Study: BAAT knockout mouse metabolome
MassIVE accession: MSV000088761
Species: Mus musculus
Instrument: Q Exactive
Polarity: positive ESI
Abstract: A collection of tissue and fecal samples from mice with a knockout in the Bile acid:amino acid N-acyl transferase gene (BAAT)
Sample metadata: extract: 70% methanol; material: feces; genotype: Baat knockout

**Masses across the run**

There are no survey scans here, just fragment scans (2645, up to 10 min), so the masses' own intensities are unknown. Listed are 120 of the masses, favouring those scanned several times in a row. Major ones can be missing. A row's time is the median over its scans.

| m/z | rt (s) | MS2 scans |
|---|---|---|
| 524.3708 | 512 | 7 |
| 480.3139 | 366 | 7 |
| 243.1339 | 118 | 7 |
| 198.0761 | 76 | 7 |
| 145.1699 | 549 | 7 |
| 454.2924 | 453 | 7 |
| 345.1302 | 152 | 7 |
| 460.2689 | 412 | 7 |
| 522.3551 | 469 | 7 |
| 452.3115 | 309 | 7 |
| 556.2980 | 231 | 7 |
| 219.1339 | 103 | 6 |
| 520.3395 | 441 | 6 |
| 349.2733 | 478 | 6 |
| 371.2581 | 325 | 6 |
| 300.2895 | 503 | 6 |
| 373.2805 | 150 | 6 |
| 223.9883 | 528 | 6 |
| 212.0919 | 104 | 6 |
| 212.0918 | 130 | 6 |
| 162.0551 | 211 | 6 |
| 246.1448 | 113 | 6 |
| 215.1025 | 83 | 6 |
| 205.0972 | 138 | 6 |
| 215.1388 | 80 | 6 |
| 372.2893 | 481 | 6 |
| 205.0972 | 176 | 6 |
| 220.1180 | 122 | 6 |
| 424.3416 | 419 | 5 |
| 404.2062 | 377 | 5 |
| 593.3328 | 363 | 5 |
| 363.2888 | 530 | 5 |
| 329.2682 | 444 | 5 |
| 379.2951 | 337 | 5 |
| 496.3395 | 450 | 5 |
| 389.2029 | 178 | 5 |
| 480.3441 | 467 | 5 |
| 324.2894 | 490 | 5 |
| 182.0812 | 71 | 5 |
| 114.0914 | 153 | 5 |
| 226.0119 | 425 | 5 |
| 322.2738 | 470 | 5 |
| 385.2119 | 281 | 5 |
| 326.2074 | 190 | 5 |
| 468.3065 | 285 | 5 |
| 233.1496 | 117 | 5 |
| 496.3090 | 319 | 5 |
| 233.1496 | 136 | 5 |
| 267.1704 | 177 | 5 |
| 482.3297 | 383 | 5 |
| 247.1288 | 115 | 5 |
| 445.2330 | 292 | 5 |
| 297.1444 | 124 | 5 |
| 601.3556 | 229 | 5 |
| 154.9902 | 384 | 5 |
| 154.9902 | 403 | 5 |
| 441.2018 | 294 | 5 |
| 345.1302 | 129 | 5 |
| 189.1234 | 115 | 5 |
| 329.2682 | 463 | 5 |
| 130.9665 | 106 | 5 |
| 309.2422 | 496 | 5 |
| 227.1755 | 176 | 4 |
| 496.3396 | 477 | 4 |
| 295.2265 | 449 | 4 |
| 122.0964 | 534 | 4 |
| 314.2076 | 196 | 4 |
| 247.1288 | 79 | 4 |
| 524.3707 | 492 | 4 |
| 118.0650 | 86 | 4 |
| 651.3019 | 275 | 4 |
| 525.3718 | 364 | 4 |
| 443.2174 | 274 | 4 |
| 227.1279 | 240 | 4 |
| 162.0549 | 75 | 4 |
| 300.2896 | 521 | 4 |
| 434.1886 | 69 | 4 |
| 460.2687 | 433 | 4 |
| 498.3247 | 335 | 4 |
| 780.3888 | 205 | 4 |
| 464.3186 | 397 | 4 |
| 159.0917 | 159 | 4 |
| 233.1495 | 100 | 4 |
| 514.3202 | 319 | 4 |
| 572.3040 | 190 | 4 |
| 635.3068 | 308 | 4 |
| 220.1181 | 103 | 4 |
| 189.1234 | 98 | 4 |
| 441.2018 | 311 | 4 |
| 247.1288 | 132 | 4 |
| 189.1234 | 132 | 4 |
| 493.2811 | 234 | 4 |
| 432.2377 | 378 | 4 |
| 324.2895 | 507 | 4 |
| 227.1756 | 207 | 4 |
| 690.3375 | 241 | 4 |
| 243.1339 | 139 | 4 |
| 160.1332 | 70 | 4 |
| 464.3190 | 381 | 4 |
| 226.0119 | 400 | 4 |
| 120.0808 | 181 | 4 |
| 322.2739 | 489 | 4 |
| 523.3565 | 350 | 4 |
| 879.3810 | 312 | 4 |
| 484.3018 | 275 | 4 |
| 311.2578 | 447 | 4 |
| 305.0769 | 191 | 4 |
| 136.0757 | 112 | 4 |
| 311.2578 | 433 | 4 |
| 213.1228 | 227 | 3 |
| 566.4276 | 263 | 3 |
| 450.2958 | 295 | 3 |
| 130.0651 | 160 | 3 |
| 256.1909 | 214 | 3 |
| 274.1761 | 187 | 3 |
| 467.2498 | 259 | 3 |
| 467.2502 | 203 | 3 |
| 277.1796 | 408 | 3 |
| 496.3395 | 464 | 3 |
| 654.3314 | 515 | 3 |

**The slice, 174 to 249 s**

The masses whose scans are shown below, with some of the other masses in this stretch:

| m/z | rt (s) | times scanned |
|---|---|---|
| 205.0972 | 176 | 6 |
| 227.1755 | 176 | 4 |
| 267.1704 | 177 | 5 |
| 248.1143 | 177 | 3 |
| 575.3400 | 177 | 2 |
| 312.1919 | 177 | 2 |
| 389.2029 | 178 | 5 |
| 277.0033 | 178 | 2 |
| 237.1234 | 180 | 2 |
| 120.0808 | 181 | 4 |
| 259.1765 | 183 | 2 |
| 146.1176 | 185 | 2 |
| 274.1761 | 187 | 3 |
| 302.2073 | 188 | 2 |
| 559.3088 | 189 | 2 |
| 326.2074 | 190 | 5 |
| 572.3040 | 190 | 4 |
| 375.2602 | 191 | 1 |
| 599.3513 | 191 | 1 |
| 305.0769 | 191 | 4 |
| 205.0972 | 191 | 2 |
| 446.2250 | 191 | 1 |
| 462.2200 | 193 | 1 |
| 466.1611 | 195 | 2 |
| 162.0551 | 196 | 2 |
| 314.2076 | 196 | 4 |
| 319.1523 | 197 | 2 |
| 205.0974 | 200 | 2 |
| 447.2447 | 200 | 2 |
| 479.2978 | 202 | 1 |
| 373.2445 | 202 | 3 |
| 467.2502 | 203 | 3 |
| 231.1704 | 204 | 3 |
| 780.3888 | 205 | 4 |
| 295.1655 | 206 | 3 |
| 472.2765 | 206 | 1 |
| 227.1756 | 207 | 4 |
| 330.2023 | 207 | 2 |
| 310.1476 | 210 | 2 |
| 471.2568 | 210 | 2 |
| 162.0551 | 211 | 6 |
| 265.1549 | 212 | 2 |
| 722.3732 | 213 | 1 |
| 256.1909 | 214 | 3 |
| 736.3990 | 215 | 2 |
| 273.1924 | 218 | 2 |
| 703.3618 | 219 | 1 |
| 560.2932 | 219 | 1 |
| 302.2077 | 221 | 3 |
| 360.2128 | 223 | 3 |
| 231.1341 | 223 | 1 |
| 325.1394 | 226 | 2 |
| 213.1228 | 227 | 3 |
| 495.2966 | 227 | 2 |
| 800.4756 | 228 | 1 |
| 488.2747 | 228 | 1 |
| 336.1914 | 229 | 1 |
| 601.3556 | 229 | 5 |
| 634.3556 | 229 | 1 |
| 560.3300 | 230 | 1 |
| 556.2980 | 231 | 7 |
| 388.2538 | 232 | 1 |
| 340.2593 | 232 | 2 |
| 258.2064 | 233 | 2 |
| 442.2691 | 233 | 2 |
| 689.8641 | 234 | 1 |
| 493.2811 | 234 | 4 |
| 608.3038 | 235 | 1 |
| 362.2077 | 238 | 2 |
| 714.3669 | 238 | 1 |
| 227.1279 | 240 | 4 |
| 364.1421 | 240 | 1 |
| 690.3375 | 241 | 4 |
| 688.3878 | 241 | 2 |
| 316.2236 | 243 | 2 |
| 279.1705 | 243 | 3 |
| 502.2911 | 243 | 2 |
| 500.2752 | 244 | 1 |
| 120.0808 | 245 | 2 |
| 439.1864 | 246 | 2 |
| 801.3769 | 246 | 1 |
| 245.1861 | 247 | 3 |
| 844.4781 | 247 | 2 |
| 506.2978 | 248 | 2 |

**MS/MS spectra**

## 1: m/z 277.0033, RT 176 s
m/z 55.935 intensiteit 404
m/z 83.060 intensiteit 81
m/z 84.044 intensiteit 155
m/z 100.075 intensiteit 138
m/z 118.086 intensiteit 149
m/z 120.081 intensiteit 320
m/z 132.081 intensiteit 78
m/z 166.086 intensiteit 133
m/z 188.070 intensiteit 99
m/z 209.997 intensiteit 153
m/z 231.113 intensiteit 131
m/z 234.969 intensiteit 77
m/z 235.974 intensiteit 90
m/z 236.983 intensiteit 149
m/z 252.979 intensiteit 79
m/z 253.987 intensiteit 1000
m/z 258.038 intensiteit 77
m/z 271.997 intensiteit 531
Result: Reads as iron adduct ion (FeC11H11NO4+).

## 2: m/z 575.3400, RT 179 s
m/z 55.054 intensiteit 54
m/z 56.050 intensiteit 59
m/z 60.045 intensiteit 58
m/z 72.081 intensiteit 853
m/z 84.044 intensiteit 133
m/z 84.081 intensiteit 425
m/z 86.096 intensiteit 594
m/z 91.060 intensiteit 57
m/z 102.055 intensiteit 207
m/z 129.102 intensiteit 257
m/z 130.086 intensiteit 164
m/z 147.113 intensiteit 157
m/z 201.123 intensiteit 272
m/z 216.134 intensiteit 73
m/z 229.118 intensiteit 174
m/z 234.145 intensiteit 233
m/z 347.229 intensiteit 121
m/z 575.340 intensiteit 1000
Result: C25H47N6O9+; most likely C25H46N6O9 as [M+H]+. No structure assigned. Likely class: Carboxylic acids and derivatives.
Ranked candidates for C25H46N6O9 [M+H]+:
  CCC(C)C(NC(=O)C(CCC(=O)O)NC(=O)C(N)C(C)C)C(=O)NC(CO)C(=O)NC(CCCCN)C(=O)O (in silico), p=0.13
  something else, p=0.87
Peak formulas, by exact mass:
  55.054 C4H7+
  56.050 C3H6N+
  60.045 C2H6NO+
  72.081 C4H10N+
  84.044 C4H6NO+
  84.081 C5H10N+
  86.096 C5H12N+
  102.055 C4H8NO2+
  129.102 C6H13N2O+
  130.086 C6H12NO2+
  147.113 C6H15N2O2+
  201.123 C9H17N2O3+
  216.134 C9H18N3O3+
  229.118 C10H17N2O4+
  234.145 C9H20N3O4+
  347.229 C15H31N4O5+
  575.340 C25H47N6O9+ precursor

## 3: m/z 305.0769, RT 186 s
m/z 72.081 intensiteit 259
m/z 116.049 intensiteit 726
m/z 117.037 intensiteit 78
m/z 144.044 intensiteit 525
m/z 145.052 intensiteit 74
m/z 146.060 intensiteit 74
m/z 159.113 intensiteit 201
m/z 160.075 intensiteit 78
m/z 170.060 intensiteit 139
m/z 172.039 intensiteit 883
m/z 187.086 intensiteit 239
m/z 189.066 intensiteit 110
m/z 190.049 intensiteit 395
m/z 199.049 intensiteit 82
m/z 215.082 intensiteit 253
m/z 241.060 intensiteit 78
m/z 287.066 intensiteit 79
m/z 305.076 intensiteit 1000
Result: C14H13N2O6+; most likely C14H12N2O6 as [M+H]+. No structure assigned. Likely class: Carboxylic acids and derivatives.
Ranked candidates for C14H12N2O6 [M+H]+:
  2-(2-oxo-1,2-dihydroquinoline-4-carboxamido)succinic acid, O=C(O)CC(NC(=O)c1cc(O)nc2ccccc12)C(=O)O, p=0.15
  something else, p=0.85
Peak formulas, by exact mass:
  116.049 C8H6N+ (C6H7NO6 lost)
  144.044 C9H6NO+ (C5H7NO5 lost)
  146.060 C9H8NO+ (C5H5NO5 lost)
  160.075 C10H10NO+ (C4H3NO5 lost)
  170.060 C11H8NO+ (C3H5NO5 lost)
  172.039 C10H6NO2+ (C4H7NO4 lost)
  187.086 C11H11N2O+ (C3H2O5 lost)
  189.066 C10H9N2O2+ (C4H4O4 lost)
  190.049 C10H8NO3+ (C4H5NO3 lost)
  199.049 C11H7N2O2+ (C3H6O4 lost)
  215.082 C12H11N2O2+ (C2H2O4 lost)
  241.060 C13H9N2O3+ (CH2O2 + H2O lost)
  287.066 C14H11N2O5+ (H2O lost)
  305.076 C14H13N2O6+ precursor

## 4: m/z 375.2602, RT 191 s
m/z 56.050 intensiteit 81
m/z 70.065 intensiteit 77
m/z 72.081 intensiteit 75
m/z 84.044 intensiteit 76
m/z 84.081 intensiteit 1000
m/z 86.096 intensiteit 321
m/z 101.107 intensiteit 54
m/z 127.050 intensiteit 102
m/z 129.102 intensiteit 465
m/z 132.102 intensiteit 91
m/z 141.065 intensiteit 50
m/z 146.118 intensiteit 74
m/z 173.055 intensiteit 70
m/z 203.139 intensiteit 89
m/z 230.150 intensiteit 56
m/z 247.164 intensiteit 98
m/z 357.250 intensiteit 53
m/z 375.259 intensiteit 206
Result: C17H35N4O5+; most likely C17H34N4O5 as [M+H]+. No structure assigned. Likely class: Polypeptides.
Peak formulas, by exact mass:
  56.050 C3H6N+
  70.065 C4H8N+
  72.081 C4H10N+
  84.044 C4H6NO+
  84.081 C5H10N+
  86.096 C5H12N+
  101.107 C5H13N2+
  127.050 C5H7N2O2+
  129.102 C6H13N2O+
  132.102 C6H14NO2+
  141.065 C6H9N2O2+
  146.118 C7H16NO2+
  173.055 C6H9N2O4+
  203.139 C9H19N2O3+ (C8H16N2O2 lost)
  230.150 C10H20N3O3+ (C7H15NO2 lost)
  247.164 C11H23N2O4+ (C6H12N2O lost)
  357.250 C17H33N4O4+ (H2O lost)
  375.259 C17H35N4O5+ precursor

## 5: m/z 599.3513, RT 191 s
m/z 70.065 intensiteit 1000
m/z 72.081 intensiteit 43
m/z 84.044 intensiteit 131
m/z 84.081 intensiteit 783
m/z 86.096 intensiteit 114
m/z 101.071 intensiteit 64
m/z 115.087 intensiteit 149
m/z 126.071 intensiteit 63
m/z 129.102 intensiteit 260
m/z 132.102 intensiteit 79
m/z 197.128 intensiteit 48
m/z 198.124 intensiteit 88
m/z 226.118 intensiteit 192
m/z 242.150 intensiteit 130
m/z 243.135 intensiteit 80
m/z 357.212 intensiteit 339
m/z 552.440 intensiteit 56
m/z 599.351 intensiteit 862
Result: C26H47N8O8+; most likely C26H46N8O8 as [M+H]+. No structure assigned. Likely class: Polypeptides.
Ranked candidates for C26H46N8O8 [M+H]+:
  CC(C)CC(NC(=O)C(CCC(N)=O)NC(=O)C1CCCN1C(=O)C(CC(N)=O)NC(=O)C(N)CCCCN)C(=O)O (in silico), p=0.07
  CCC(C)C(NC(=O)C(CCC(N)=O)NC(=O)C1CCCN1C(=O)C(CC(N)=O)NC(=O)C(N)CCCCN)C(=O)O (in silico), p=0.03
  something else, p=0.90
Peak formulas, by exact mass:
  70.065 C4H8N+
  72.081 C4H10N+
  84.044 C4H6NO+
  84.081 C5H10N+
  86.096 C5H12N+
  101.071 C4H9N2O+
  115.087 C5H11N2O+
  129.102 C6H13N2O+
  132.102 C6H14NO2+
  197.128 C10H17N2O2+
  198.124 C9H16N3O2+
  226.118 C10H16N3O3+
  242.150 C11H20N3O3+
  243.135 C12H15N6+
  357.212 C16H29N4O5+
  599.351 C26H47N8O8+ precursor

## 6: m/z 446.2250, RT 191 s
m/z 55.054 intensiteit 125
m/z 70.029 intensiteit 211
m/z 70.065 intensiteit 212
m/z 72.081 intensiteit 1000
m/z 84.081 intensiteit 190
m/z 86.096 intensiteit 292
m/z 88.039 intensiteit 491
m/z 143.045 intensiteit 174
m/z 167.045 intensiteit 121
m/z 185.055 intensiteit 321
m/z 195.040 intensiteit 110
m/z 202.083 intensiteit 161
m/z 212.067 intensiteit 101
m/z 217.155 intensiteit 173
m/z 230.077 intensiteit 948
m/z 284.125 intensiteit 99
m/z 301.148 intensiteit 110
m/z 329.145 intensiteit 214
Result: C18H32N5O8+; most likely C18H31N5O8 as [M+H]+. No structure assigned. Likely class: Polypeptides.
Ranked candidates for C18H31N5O8 [M+H]+:
  CC(C)C(NC(=O)C(NC(=O)C(CC(N)=O)NC(=O)C(N)CC(=O)O)C(C)C)C(=O)O (in silico), p=0.18
  something else, p=0.82
Peak formulas, by exact mass:
  55.054 C4H7+
  70.029 C3H4NO+
  70.065 C4H8N+
  72.081 C4H10N+
  84.081 C5H10N+
  86.096 C5H12N+
  88.039 C3H6NO2+
  143.045 C5H7N2O3+
  167.045 C7H7N2O3+
  185.055 C7H9N2O4+
  195.040 C8H7N2O4+
  202.083 C7H12N3O4+
  212.067 C8H10N3O4+
  217.155 C10H21N2O3+
  230.077 C8H12N3O5+
  284.125 C12H18N3O5+ (C6H14N2O3 lost)
  329.145 C13H21N4O6+ (C5H11NO2 lost)

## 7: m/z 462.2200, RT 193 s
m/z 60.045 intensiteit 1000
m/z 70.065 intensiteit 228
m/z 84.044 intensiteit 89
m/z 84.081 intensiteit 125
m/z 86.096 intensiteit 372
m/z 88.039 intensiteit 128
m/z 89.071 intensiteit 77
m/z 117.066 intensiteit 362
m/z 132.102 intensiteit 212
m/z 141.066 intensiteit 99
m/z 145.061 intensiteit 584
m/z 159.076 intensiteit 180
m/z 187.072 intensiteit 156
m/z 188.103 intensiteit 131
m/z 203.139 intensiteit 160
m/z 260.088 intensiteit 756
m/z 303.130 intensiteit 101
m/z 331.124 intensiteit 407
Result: C18H32N5O9+; most likely C18H31N5O9 as [M+H]+. No structure assigned. Likely class: Carboxylic acids and derivatives.
Peak formulas, by exact mass:
  60.045 C2H6NO+
  70.065 C4H8N+
  84.044 C4H6NO+
  84.081 C5H10N+
  86.096 C5H12N+
  88.039 C3H6NO2+
  89.071 C3H9N2O+
  117.066 C4H9N2O2+
  132.102 C6H14NO2+
  141.066 C6H9N2O2+
  145.061 C5H9N2O3+
  159.076 C6H11N2O3+
  187.072 C7H11N2O4+
  188.103 C7H14N3O3+
  203.139 C9H19N2O3+
  260.088 C9H14N3O6+
  303.130 C11H19N4O6+ (C7H13NO3 lost)
  331.124 C12H19N4O7+ (C6H13NO2 lost)

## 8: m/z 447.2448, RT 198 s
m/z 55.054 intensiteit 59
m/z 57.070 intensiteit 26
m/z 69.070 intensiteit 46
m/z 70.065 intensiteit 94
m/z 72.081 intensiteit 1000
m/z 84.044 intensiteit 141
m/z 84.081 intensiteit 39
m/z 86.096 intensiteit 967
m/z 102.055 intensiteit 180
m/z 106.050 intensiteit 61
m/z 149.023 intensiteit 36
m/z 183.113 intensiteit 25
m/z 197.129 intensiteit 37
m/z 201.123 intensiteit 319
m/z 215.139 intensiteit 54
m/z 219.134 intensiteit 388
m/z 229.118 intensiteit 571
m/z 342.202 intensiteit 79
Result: C19H35N4O8+; most likely C19H34N4O8 as [M+H]+. No structure assigned. Likely class: Polypeptides.
Ranked candidates for C19H34N4O8 [M+H]+:
  CCC(C)C(NC(=O)C(CCC(=O)O)NC(=O)C(N)C(C)C)C(=O)NC(CO)C(=O)O (in silico), p=0.16
  something else, p=0.84
Peak formulas, by exact mass:
  55.054 C4H7+
  69.070 C5H9+
  70.065 C4H8N+
  72.081 C4H10N+
  84.044 C4H6NO+
  86.096 C5H12N+
  102.055 C4H8NO2+
  106.050 C3H8NO3+
  201.123 C9H17N2O3+
  215.139 C10H19N2O3+
  219.134 C9H19N2O4+
  229.118 C10H17N2O4+
  342.202 C16H28N3O5+ (C3H7NO3 lost)

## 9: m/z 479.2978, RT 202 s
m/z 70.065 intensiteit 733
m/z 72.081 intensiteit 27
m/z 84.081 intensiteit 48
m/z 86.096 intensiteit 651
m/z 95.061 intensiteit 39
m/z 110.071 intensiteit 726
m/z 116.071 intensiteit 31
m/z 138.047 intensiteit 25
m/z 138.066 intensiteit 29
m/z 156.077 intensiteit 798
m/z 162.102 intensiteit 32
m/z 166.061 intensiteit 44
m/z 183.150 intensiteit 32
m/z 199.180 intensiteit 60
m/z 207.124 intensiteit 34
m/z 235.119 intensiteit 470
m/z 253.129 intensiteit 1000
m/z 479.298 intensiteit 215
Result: Ion formula C23H39N6O5+; adduct and structure open. Likely class: Polypeptides.
Peak formulas, by exact mass:
  70.065 C4H8N+
  84.081 C5H10N+
  86.096 C5H12N+
  110.071 C5H8N3+
  156.077 C6H10N3O2+
  166.061 C7H8N3O2+
  199.180 C11H23N2O+
  235.119 C11H15N4O2+
  253.129 C11H17N4O3+
  479.298 C23H39N6O5+ precursor

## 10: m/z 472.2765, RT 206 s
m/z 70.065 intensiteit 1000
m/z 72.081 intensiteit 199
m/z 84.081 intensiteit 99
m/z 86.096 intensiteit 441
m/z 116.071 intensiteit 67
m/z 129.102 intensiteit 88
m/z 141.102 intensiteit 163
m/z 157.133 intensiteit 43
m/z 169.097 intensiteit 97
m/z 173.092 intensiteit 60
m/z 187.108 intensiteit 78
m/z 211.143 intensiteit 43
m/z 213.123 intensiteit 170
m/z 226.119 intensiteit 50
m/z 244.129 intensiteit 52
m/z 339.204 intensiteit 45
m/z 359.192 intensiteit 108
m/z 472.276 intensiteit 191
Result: C21H38N5O7+; most likely C21H37N5O7 as [M+H]+. No structure assigned. Likely class: Polypeptides.
Peak formulas, by exact mass:
  70.065 C4H8N+
  72.081 C4H10N+
  84.081 C5H10N+
  86.096 C5H12N+
  116.071 C5H10NO2+
  129.102 C6H13N2O+
  141.102 C7H13N2O+
  157.133 C8H17N2O+
  169.097 C8H13N2O2+
  173.092 C7H13N2O3+
  187.108 C8H15N2O3+
  211.143 C11H19N2O2+
  213.123 C10H17N2O3+
  226.119 C10H16N3O3+
  244.129 C10H18N3O4+
  359.192 C15H27N4O6+ (C6H11NO lost)
  472.276 C21H38N5O7+ precursor

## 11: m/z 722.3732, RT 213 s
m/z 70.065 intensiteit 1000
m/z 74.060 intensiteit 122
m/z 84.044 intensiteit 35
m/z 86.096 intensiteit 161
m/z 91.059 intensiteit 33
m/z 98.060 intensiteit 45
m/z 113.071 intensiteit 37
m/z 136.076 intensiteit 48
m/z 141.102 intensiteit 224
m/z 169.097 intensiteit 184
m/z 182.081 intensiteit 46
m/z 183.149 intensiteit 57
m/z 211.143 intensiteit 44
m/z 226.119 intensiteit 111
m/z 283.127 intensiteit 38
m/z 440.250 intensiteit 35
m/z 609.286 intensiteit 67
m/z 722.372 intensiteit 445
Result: C33H52N7O11+; most likely C33H51N7O11 as [M+H]+. No structure assigned. Likely class: Polypeptides.
Ranked candidates for C33H51N7O11 [M+H]+:
  CC(C)CC(N)C(=O)N1CCCC1C(=O)NC(C)C(=O)NCC(=O)NC(C(=O)NC(C(=O)NC(Cc1ccc(O)cc1)C(=O)O)C(C)O)C(C)O (in silico), p=0.16
  something else, p=0.84
Peak formulas, by exact mass:
  70.065 C4H8N+
  74.060 C3H8NO+
  86.096 C5H12N+
  98.060 C5H8NO+
  136.076 C8H10NO+
  141.102 C7H13N2O+
  169.097 C8H13N2O2+
  182.081 C9H12NO3+
  183.149 C10H19N2O+
  211.143 C11H19N2O2+
  226.119 C10H16N3O3+
  609.286 C27H41N6O10+ (C6H11NO lost)
  722.372 C33H52N7O11+ precursor

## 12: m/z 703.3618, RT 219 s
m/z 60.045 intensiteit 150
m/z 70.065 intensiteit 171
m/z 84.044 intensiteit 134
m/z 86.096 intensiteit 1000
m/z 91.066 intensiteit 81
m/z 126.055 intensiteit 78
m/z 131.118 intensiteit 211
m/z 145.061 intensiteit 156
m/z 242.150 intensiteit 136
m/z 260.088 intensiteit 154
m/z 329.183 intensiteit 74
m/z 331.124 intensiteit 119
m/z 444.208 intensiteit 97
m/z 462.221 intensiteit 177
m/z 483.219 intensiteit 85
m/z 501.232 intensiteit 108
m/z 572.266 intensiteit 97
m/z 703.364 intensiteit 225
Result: C29H51N8O12+; most likely C29H50N8O12 as [M+H]+. No structure assigned. This scan alone may not settle the call.
Peak formulas, by exact mass:
  60.045 C2H6NO+
  70.065 C4H8N+
  84.044 C4H6NO+
  86.096 C5H12N+
  126.055 C6H8NO2+
  131.118 C6H15N2O+
  145.061 C5H9N2O3+
  242.150 C11H20N3O3+
  572.266 C23H38N7O10+ (C6H13NO2 lost)
  703.364 C29H51N8O12+ precursor

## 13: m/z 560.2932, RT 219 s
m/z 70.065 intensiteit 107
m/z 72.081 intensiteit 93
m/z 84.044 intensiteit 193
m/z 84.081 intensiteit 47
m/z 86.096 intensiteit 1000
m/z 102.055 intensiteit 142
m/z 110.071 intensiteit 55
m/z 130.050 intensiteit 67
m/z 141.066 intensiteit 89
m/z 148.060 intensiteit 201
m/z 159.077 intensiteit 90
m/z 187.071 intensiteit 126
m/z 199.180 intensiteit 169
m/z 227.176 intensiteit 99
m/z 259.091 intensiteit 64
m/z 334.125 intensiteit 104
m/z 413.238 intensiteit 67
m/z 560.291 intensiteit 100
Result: C24H42N5O10+; most likely C24H41N5O10 as [M+H]+. No structure assigned. Likely class: Polypeptides.
Peak formulas, by exact mass:
  70.065 C4H8N+
  72.081 C4H10N+
  84.044 C4H6NO+
  84.081 C5H10N+
  86.096 C5H12N+
  102.055 C4H8NO2+
  110.071 C5H8N3+
  130.050 C5H8NO3+
  141.066 C6H9N2O2+
  148.060 C5H10NO4+
  159.077 C6H11N2O3+
  187.071 C7H11N2O4+
  199.180 C11H23N2O+
  227.176 C12H23N2O2+
  334.125 C12H20N3O8+
  560.291 C24H42N5O10+ precursor

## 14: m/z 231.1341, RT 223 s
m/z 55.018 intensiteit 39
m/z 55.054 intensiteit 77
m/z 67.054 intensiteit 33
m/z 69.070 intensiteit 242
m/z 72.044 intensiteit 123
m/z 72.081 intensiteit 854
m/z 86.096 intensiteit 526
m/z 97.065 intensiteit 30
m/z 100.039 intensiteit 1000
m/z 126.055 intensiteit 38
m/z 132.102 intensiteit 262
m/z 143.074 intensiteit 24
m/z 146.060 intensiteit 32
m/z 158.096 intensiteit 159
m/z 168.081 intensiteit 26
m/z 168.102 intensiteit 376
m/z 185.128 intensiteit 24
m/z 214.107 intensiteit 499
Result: Ion formula C10H19N2O4+; adduct and structure open. Likely class: Carboxylic acids and derivatives.
Peak formulas, by exact mass:
  55.054 C4H7+ (C6H12N2O4 lost)
  69.070 C5H9+ (C5H10N2O4 lost)
  72.044 C3H6NO+ (C7H13NO3 lost)
  72.081 C4H10N+ (C6H9NO4 lost)
  86.096 C5H12N+ (C5H7NO4 lost)
  100.039 C4H6NO2+ (C6H13NO2 lost)
  132.102 C6H14NO2+ (C4H5NO2 lost)
  168.102 C9H14NO2+ (CH5NO2 lost)
  214.107 C10H16NO4+ (NH3 lost)

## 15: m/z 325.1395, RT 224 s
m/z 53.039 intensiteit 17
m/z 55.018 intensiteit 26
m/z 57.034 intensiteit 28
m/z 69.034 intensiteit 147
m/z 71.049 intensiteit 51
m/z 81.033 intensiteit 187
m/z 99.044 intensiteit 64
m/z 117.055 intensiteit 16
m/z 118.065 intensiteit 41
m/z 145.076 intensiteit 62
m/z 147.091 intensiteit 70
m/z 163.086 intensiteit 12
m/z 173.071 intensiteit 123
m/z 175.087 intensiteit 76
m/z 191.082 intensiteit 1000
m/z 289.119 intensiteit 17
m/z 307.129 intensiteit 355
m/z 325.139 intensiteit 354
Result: Ion formula C15H21N2O6+; adduct and structure open. Likely class: Diazanaphthalenes.
Peak formulas, by exact mass:
  69.034 C4H5O+
  71.049 C4H7O+
  81.033 C5H5O+
  99.044 C5H7O2+
  118.065 C8H8N+
  145.076 C9H9N2+ (C6H12O6 lost)
  147.091 C9H11N2+ (C6H10O6 lost)
  173.071 C10H9N2O+ (C5H12O5 lost)
  175.087 C10H11N2O+ (C5H10O5 lost)
  191.082 C10H11N2O2+ (C5H10O4 lost)
  307.129 C15H19N2O5+ (H2O lost)
  325.139 C15H21N2O6+ precursor

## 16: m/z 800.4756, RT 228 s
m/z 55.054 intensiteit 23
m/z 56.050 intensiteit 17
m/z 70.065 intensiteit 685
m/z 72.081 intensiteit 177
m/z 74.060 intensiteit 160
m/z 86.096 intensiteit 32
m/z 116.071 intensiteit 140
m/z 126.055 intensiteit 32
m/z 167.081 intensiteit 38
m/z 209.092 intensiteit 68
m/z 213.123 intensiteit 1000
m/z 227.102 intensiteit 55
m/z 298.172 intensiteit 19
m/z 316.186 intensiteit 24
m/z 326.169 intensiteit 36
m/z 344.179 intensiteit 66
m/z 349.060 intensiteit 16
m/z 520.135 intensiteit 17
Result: Fragments with one fitting formula: 116.071 C5H10NO2+, 74.060 C3H8NO+, 72.081 C4H10N+, 70.065 C4H8N+. Commonly read as 70.065 (proline immonium), though other structures fit. No confident formula. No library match.

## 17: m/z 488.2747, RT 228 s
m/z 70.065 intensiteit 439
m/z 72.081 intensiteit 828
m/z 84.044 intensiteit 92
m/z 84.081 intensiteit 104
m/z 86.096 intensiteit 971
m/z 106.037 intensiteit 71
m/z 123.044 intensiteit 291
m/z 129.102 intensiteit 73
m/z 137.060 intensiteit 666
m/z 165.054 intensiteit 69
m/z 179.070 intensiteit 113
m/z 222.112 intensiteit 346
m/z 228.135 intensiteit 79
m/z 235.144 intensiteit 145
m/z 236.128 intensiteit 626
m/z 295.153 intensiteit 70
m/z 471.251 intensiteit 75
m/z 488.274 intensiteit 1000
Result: Ion formula C26H38N3O6+; adduct and structure open. Likely class: Phenols.
Peak formulas, by exact mass:
  70.065 C4H8N+
  72.081 C4H10N+
  84.044 C4H6NO+
  84.081 C5H10N+
  86.096 C5H12N+
  123.044 C7H7O2+
  129.102 C6H13N2O+
  137.060 C8H9O2+
  165.054 C9H9O3+
  179.070 C10H11O3+
  222.112 C12H16NO3+
  235.144 C13H19N2O2+
  236.128 C13H18NO3+
  295.153 C16H23O5+ (C10H15N3O lost)
  488.274 C26H38N3O6+ precursor

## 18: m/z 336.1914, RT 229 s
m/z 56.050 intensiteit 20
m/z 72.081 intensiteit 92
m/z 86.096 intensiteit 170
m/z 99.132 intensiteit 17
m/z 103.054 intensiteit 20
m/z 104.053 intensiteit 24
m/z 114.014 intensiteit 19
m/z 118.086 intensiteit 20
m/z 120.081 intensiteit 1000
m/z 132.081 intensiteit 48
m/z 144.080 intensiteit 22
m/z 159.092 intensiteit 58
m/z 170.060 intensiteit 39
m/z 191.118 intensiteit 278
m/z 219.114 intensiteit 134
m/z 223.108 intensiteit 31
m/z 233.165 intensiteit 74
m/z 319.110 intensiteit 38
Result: Tentatively Ala-Phe-Val, CC(N)C(=O)NC(Cc1ccccc1)C(=O)NC(C(=O)O)C(C)C or a related isomer (C17H25N3O4, [M+H]+).
Peak formulas, by exact mass:
  72.081 C4H10N+
  86.096 C5H12N+
  120.081 C8H10N+
  132.081 C9H10N+
  159.092 C10H11N2+ (C7H15NO4 lost)
  191.118 C11H15N2O+ (C6H11NO3 lost)
  219.114 C12H15N2O2+ (C5H11NO2 lost)
  233.165 C14H21N2O+ (C3H5NO3 lost)

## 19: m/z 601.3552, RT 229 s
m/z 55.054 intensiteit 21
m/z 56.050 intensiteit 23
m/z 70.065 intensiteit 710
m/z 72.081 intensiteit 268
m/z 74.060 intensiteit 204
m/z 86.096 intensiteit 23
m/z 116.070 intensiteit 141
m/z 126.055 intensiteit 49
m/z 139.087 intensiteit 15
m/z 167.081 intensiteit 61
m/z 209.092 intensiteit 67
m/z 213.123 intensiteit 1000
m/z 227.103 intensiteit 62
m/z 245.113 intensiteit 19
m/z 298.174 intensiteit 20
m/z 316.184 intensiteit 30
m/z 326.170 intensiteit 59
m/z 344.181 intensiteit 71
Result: Ion formula probably C27H49N6O9+.
Peak formulas, by exact mass:
  70.065 C4H8N+
  72.081 C4H10N+
  74.060 C3H8NO+
  116.070 C5H10NO2+
  126.055 C6H8NO2+
  167.081 C8H11N2O2+
  209.092 C10H13N2O3+
  213.123 C10H17N2O3+
  227.103 C10H15N2O4+
  344.181 C15H26N3O6+

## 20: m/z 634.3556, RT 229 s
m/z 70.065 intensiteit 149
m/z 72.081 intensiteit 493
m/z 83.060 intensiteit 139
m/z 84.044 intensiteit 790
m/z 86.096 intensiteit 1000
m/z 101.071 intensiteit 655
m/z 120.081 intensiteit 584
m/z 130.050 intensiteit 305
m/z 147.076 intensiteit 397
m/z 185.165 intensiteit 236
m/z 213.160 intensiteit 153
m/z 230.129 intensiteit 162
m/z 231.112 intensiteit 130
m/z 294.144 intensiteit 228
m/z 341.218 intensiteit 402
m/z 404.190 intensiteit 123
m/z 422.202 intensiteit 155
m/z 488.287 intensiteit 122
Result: C30H48N7O8+; most likely C30H47N7O8 as [M+H]+. No structure assigned. Likely class: Polypeptides.
Ranked candidates for C30H47N7O8 [M+H]+:
  CCC(C)C(N)C(=O)NC(C(=O)NC(CCC(N)=O)C(=O)NC(Cc1ccccc1)C(=O)NC(CCC(N)=O)C(=O)O)C(C)C (in silico), p=0.21
  something else, p=0.79
Peak formulas, by exact mass:
  70.065 C4H8N+
  72.081 C4H10N+
  83.060 C4H7N2+
  84.044 C4H6NO+
  86.096 C5H12N+
  101.071 C4H9N2O+
  120.081 C8H10N+
  130.050 C5H8NO3+
  147.076 C5H11N2O3+
  185.165 C10H21N2O+
  213.160 C11H21N2O2+
  230.129 C13H16N3O+
  231.112 C13H15N2O2+
  294.144 C14H20N3O4+
  404.190 C16H28N4O8+•
  422.202 C19H28N5O6+
  488.287 C25H38N5O5+ (C5H10N2O3 lost)

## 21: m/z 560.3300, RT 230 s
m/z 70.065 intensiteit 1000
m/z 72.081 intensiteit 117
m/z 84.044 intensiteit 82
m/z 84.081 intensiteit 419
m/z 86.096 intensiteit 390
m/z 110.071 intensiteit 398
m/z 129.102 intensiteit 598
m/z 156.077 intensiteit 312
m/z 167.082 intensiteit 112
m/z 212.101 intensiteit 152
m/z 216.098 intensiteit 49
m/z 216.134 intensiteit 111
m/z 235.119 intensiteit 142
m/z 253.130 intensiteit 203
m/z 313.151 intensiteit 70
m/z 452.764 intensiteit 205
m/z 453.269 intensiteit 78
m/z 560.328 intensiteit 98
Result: Fragments with one fitting formula: 167.082 C8H11N2O2+, 156.077 C6H10N3O2+, 129.102 C6H13N2O+, 110.071 C5H8N3+, 86.096 C5H12N+, 84.081 C5H10N+, 84.044 C4H6NO+, 72.081 C4H10N+, 70.065 C4H8N+. Commonly read as 110.071 (histidine immonium), 86.096 (leucine or isoleucine immonium), 84.081 (lysine or pipecolate immonium), though other structures fit. Ranked ion formulas (unconfirmed): C28H47N3NaO7+ 0.10. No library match.

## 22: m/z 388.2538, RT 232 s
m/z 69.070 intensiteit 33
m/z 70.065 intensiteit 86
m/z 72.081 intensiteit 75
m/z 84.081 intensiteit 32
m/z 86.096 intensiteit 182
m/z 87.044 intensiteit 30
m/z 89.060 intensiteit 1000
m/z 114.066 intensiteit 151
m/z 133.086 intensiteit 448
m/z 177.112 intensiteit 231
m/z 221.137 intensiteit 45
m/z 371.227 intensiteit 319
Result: Likely Octaethylene glycol, OCCOCCOCCOCCOCCOCCOCCOCCO (C16H34O9, [M+NH4]+). Likely class: Organooxygen compounds.
Ranked candidates for C16H34O9 [M+NH4]+:
  Octaethylene glycol, OCCOCCOCCOCCOCCOCCOCCOCCO, p=0.90
  something else, p=0.10
Peak formulas, by exact mass:
  89.060 C4H9O2+ (*CCOCCO)
  133.086 C6H13O3+ (*CCOCCOCCO)
  177.112 C8H17O4+ (*CCOCCOCCOCCO)
  371.227 C16H35O9+ (NH3 lost)

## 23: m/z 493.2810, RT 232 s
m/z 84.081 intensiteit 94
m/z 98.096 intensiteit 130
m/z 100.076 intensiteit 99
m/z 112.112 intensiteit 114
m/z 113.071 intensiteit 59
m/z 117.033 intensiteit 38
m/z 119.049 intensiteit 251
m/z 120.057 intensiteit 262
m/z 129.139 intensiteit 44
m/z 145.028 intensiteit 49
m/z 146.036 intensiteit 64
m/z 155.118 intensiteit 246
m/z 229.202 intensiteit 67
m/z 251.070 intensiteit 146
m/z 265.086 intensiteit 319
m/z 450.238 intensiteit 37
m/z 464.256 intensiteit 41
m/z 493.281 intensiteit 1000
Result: C28H37N4O4+; most likely C28H36N4O4 as [M+H]+. No structure assigned.
Ranked candidates for C28H36N4O4 [M+H]+:
  O=C1C2c3cc(ccc3OC2c2ccc(O)cc2)C2CC(O)=NCCCN1CCCCNCCCN2, p=0.24
  O=C1CC2NCCCNCCCCN(CCCN1)C(=O)C=Cc1ccc(O)c(c1)Oc1ccc2cc1, p=0.20
  O=C1CC2NCCCNCCCCN(CCCN1)C(=O)C1c3c(cccc32)OC1c1ccc(O)cc1, p=0.06
  O=C1CC2NCCCCNCCCN(CCCN1)C(=O)C1c3cc2ccc3OC1c1ccc(O)cc1, p=0.03
  something else, p=0.47
Peak formulas, by exact mass:
  84.081 C5H10N+
  98.096 C6H12N+
  100.076 C5H10NO+
  112.112 C7H14N+
  113.071 C5H9N2O+
  117.033 C8H5O+
  119.049 C8H7O+
  120.057 C8H8O+•
  129.139 C7H17N2+
  145.028 C9H5O2+
  146.036 C9H6O2+•
  155.118 C8H15N2O+
  229.202 C11H25N4O+
  251.070 C16H11O3+
  265.086 C17H13O3+
  450.238 C26H32N3O4+ (C2H5N lost)
  464.256 C27H34N3O4+ (CH3N lost)
  493.281 C28H37N4O4+ precursor

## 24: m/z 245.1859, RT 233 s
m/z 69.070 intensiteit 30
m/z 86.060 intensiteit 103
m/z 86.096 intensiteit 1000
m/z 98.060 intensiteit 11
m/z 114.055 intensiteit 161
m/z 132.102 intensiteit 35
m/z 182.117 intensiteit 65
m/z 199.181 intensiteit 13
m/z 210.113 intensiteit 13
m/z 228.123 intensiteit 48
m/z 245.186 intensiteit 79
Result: [M+H]+ of C12H24N2O3; probably Leucylleucine, CC(C)CC(N)C(=O)NC(CC(C)C)C(=O)O or a near isomer. Likely class: Carboxylic acids and derivatives.
Ranked candidates for C12H24N2O3 [M+H]+:
  Leucylleucine, CC(C)CC(N)C(=O)NC(CC(C)C)C(=O)O, p=0.11
  Isoleucylisoleucine, CCC(C)C(N)C(=O)NC(C(=O)O)C(C)CC, p=0.05
  H-Leu-Ile-OH, CCC(C)C(NC(=O)C(N)CC(C)C)C(=O)O, p=0.04
  something else, p=0.80
Peak formulas, by exact mass:
  86.060 C4H8NO+ (C8H17NO2 lost)
  86.096 C5H12N+ (C7H13NO3 lost)
  114.055 C5H8NO2+ (C7H17NO lost)
  182.117 C10H16NO2+
  245.186 C12H25N2O3+ precursor

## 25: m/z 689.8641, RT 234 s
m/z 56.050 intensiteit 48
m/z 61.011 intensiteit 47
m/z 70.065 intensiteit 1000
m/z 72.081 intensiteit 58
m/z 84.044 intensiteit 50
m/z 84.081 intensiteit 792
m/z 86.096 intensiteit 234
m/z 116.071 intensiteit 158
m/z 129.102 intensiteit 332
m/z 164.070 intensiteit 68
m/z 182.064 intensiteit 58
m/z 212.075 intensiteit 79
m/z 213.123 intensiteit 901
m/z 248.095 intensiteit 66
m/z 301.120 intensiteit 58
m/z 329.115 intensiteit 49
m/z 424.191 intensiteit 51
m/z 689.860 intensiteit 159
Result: Fragments with one fitting formula: 129.102 C6H13N2O+, 116.071 C5H10NO2+, 86.096 C5H12N+, 84.081 C5H10N+, 72.081 C4H10N+, 70.065 C4H8N+. Commonly read as 86.096 (leucine or isoleucine immonium), 84.081 (lysine or pipecolate immonium), 70.065 (proline immonium), though other structures fit. No confident formula. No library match.

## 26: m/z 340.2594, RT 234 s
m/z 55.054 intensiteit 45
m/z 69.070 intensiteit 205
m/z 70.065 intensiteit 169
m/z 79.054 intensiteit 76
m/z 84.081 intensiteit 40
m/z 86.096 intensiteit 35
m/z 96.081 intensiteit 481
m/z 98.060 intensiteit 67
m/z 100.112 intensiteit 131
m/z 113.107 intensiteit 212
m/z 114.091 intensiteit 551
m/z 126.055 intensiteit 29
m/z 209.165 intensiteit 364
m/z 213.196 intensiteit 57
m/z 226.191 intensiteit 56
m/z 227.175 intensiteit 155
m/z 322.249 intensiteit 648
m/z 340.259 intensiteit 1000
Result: Likely O=C1CCCCCNC(=O)CCCCCNC(=O)CCCCCN1 (C18H33N3O3, [M+H]+). Likely class: Lactams.
Ranked candidates for C18H33N3O3 [M+H]+:
  O=C1CCCCCNC(=O)CCCCCNC(=O)CCCCCN1, p=0.74
  something else, p=0.26
Peak formulas, by exact mass:
  55.054 C4H7+
  69.070 C5H9+
  70.065 C4H8N+
  79.054 C6H7+
  84.081 C5H10N+
  86.096 C5H12N+
  96.081 C6H10N+
  98.060 C5H8NO+
  100.112 C6H14N+
  113.107 C6H13N2+
  114.091 C6H12NO+
  126.055 C6H8NO2+
  209.165 C12H21N2O+ (C6H13NO2 lost)
  213.196 C12H25N2O+ (C6H9NO2 lost)
  226.191 C12H24N3O+ (C6H10O2 lost)
  227.175 C12H23N2O2+ (C6H11NO lost)
  322.249 C18H32N3O2+ (H2O lost)
  340.259 C18H34N3O3+ precursor

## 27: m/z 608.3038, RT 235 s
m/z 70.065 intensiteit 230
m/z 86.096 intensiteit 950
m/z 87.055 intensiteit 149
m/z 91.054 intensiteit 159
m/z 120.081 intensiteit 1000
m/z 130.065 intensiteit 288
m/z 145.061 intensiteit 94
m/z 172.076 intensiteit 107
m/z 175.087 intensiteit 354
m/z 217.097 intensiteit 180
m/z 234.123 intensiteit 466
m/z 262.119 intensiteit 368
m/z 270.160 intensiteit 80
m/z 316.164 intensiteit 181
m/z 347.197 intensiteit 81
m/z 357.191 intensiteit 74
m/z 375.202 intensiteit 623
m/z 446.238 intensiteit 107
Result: C27H42N7O9+; most likely C27H41N7O9 as [M+H]+. No structure assigned. Likely class: Polypeptides.
Peak formulas, by exact mass:
  70.065 C4H8N+
  86.096 C5H12N+
  87.055 C3H7N2O+
  91.054 C7H7+
  120.081 C8H10N+
  130.065 C9H8N+
  145.061 C5H9N2O3+
  172.076 C11H10NO+
  175.087 C10H11N2O+
  217.097 C12H13N2O2+
  234.123 C12H16N3O2+
  262.119 C13H16N3O3+
  270.160 C16H20N3O+
  347.197 C19H27N2O4+

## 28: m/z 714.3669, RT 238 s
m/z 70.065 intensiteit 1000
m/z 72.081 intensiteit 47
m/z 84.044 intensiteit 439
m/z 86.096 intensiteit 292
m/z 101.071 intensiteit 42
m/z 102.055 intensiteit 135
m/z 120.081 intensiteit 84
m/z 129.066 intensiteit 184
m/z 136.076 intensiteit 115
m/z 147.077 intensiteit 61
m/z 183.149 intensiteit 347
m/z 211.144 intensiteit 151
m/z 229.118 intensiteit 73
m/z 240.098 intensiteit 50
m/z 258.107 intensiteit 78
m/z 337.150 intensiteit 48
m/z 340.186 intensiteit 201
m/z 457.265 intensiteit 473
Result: C31H52N7O12+; most likely C31H51N7O12 as [M+H]+. No structure assigned. Likely class: Carboxylic acids and derivatives.
Peak formulas, by exact mass:
  70.065 C4H8N+
  72.081 C4H10N+
  84.044 C4H6NO+
  86.096 C5H12N+
  101.071 C4H9N2O+
  102.055 C4H8NO2+
  120.081 C8H10N+
  129.066 C5H9N2O2+
  136.076 C8H10NO+
  147.077 C5H11N2O3+
  183.149 C10H19N2O+
  211.144 C11H19N2O2+
  240.098 C10H14N3O4+

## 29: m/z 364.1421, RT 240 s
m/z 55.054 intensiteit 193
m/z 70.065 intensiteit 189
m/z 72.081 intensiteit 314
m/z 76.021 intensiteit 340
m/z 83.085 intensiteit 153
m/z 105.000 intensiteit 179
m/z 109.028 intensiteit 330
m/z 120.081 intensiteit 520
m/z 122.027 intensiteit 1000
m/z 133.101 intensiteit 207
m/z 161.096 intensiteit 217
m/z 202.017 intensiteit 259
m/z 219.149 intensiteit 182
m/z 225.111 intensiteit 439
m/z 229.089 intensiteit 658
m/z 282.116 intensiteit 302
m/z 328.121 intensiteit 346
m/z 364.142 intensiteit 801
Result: C15H26NO7S+; most likely C15H25NO7S as [M+H]+. No structure assigned. Likely class: Carboxylic acids and derivatives.
Ranked candidates for C15H25NO7S [M+H]+:
  NC(CSC(CC(=O)CCCCCCCC(=O)O)C(=O)O)C(=O)O (in silico), p=0.17
  something else, p=0.83
Peak formulas, by exact mass:
  55.054 C4H7+
  70.065 C4H8N+
  72.081 C4H10N+
  76.021 C2H6NS+
  83.085 C6H11+
  105.000 C3H5O2S+
  109.028 C6H5O2+
  120.081 C8H10N+
  122.027 C3H8NO2S+
  133.101 C10H13+
  161.096 C11H13O+
  202.017 C7H8NO4S+ (C8H18O3 lost)
  225.111 C12H17O4+ (C3H9NO3S lost)
  229.089 C11H17O3S+ (C4H9NO4 lost)
  282.116 C14H20NO3S+
  328.121 C15H22NO5S+ (2 H2O lost)
  364.142 C15H26NO7S+ precursor

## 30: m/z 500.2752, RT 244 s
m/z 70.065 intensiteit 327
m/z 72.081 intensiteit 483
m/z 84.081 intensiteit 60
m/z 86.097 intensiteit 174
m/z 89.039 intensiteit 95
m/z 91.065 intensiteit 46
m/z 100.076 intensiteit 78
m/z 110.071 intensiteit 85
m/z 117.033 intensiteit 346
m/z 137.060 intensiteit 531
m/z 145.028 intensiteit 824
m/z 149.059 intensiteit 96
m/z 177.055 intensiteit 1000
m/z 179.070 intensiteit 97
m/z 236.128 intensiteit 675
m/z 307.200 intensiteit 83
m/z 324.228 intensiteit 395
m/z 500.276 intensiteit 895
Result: C27H38N3O6+; most likely C27H37N3O6 as [M+H]+. No structure assigned.
Ranked candidates for C27H37N3O6 [M+H]+:
  COc1cc(C=CC(=O)NCCCCNCCCNC(=O)CCc2ccc(O)c(OC)c2)ccc1O (in silico), p=0.07
  COc1cc(C=CC(=O)N(CCCCN)CCCNC(=O)CCc2ccc(O)c(OC)c2)ccc1O (in silico), p=0.04
  something else, p=0.89
Peak formulas, by exact mass:
  70.065 C4H8N+
  72.081 C4H10N+
  84.081 C5H10N+
  86.097 C5H12N+
  89.039 C7H5+
  100.076 C5H10NO+
  110.071 C5H8N3+
  117.033 C8H5O+
  137.060 C8H9O2+
  145.028 C9H5O2+
  149.059 C9H9O2+
  177.055 C10H9O3+
  179.070 C10H11O3+
  236.128 C13H18NO3+
  307.200 C17H27N2O3+ (C10H11NO3 lost)
  324.228 C17H30N3O3+ (C10H8O3 lost)
  500.276 C27H38N3O6+ precursor

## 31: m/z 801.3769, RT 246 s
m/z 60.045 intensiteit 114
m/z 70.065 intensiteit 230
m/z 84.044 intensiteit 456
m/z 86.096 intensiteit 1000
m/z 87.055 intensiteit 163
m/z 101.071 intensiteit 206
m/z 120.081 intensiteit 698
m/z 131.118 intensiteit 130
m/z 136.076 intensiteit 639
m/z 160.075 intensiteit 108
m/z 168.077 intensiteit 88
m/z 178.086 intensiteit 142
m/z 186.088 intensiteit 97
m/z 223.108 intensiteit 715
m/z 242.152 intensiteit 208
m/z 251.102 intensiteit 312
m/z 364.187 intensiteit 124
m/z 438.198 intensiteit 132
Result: C37H53N8O12+; most likely C37H52N8O12 as [M+H]+. No structure assigned. Likely class: Polypeptides.
Ranked candidates for C37H52N8O12 [M+H]+:
  CC(C)CC(NC(=O)C(Cc1ccc(O)cc1)NC(=O)C(N)CO)C(=O)NC(CCC(N)=O)C(=O)NCC(=O)NC(Cc1ccccc1)C(=O)NC(CO)C(=O)O (in silico), p=0.22
  something else, p=0.78
Peak formulas, by exact mass:
  60.045 C2H6NO+
  70.065 C4H8N+
  84.044 C4H6NO+
  86.096 C5H12N+
  87.055 C3H7N2O+
  101.071 C4H9N2O+
  120.081 C8H10N+
  131.118 C6H15N2O+
  136.076 C8H10NO+
  160.075 C10H10NO+
  168.077 C7H10N3O2+
  178.086 C10H12NO2+
  186.088 C7H12N3O3+
  223.108 C11H15N2O3+
  251.102 C12H15N2O4+

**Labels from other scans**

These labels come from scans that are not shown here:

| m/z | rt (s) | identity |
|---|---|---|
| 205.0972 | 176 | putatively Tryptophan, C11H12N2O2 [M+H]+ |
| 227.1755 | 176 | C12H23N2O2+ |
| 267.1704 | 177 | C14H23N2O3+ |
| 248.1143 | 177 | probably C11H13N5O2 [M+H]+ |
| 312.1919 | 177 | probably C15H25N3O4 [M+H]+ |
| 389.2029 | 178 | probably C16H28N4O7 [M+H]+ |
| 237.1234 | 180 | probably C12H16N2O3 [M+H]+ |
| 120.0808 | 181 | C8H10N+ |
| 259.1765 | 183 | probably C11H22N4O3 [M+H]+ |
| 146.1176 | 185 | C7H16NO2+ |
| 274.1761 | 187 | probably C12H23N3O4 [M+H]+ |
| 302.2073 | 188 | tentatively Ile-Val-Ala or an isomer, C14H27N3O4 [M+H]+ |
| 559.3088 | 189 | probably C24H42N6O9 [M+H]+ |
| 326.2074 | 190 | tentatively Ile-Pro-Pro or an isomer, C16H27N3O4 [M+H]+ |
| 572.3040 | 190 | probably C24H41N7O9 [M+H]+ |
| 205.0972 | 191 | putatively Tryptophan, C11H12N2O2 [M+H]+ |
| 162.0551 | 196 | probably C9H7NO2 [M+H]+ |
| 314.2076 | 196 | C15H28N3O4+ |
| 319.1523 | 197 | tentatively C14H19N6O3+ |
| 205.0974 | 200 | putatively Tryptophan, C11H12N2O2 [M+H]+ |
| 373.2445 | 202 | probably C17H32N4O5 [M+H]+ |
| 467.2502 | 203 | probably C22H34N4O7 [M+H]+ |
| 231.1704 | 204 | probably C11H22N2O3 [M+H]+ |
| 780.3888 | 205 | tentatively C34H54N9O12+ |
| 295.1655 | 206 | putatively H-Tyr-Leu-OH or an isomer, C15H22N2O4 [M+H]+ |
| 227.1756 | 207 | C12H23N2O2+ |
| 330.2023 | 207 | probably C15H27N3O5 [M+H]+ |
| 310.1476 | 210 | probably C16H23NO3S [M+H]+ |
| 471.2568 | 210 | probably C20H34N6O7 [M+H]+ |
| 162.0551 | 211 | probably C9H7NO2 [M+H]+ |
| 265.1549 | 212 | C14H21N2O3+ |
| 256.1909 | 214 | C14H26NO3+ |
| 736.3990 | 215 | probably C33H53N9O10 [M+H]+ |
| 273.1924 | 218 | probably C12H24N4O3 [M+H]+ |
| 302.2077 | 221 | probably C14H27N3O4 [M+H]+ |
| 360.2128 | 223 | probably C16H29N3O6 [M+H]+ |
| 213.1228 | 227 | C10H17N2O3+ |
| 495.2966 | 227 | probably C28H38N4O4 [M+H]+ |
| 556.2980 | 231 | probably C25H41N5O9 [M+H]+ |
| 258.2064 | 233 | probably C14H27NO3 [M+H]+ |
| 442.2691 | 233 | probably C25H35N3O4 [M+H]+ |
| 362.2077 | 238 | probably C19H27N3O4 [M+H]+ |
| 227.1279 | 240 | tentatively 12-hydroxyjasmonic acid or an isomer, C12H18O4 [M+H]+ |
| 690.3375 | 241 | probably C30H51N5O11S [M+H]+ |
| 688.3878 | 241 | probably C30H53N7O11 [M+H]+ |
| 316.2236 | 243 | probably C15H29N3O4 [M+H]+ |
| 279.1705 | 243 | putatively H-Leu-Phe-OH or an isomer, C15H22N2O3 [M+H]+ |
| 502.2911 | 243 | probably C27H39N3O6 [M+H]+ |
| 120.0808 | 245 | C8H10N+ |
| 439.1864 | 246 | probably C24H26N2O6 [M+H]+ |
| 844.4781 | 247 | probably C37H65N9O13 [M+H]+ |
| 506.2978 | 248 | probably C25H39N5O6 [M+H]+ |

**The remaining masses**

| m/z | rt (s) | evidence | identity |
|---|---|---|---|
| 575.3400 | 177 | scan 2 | probably C25H46N6O9 [M+H]+ |
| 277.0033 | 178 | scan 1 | probably an iron adduct ion |
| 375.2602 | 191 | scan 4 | probably C17H34N4O5 [M+H]+ |
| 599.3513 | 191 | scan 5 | probably C26H46N8O8 [M+H]+ |
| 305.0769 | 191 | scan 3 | probably C14H12N2O6 [M+H]+ |
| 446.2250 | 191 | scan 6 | probably C18H31N5O8 [M+H]+ |
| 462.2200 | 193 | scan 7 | probably C18H31N5O9 [M+H]+ |
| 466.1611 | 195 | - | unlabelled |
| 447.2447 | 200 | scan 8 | probably C19H34N4O8 [M+H]+ |
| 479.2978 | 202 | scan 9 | C23H39N6O5+ |
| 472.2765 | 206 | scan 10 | probably C21H37N5O7 [M+H]+ |
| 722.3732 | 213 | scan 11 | probably C33H51N7O11 [M+H]+ |
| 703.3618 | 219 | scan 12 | probably C29H50N8O12 [M+H]+ |
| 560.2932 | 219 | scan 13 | probably C24H41N5O10 [M+H]+ |
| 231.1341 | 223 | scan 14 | C10H19N2O4+ |
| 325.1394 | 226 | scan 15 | C15H21N2O6+ |
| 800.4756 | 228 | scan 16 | unlabelled |
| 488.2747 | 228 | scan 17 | C26H38N3O6+ |
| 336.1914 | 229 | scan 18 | tentatively Ala-Phe-Val or an isomer, C17H25N3O4 [M+H]+ |
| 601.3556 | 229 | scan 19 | tentatively C27H49N6O9+ |
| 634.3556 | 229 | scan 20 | probably C30H47N7O8 [M+H]+ |
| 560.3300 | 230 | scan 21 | unlabelled |
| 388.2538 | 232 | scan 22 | likely Octaethylene glycol, C16H34O9 [M+NH4]+, usually a lab contaminant |
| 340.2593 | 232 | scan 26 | likely O=C1CCCCCNC(=O)CCCCCNC(=O)CCCCCN1, C18H33N3O3 [M+H]+, usually a lab contaminant |
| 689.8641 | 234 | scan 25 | unlabelled |
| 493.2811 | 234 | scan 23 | probably C28H36N4O4 [M+H]+ |
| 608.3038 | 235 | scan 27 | probably C27H41N7O9 [M+H]+ |
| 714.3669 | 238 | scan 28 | probably C31H51N7O12 [M+H]+ |
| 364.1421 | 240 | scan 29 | probably C15H25NO7S [M+H]+ |
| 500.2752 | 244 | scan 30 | probably C27H37N3O6 [M+H]+ |
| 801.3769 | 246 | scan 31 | probably C37H52N8O12 [M+H]+ |
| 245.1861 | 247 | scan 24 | likely Leucylleucine or an isomer, C12H24N2O3 [M+H]+ |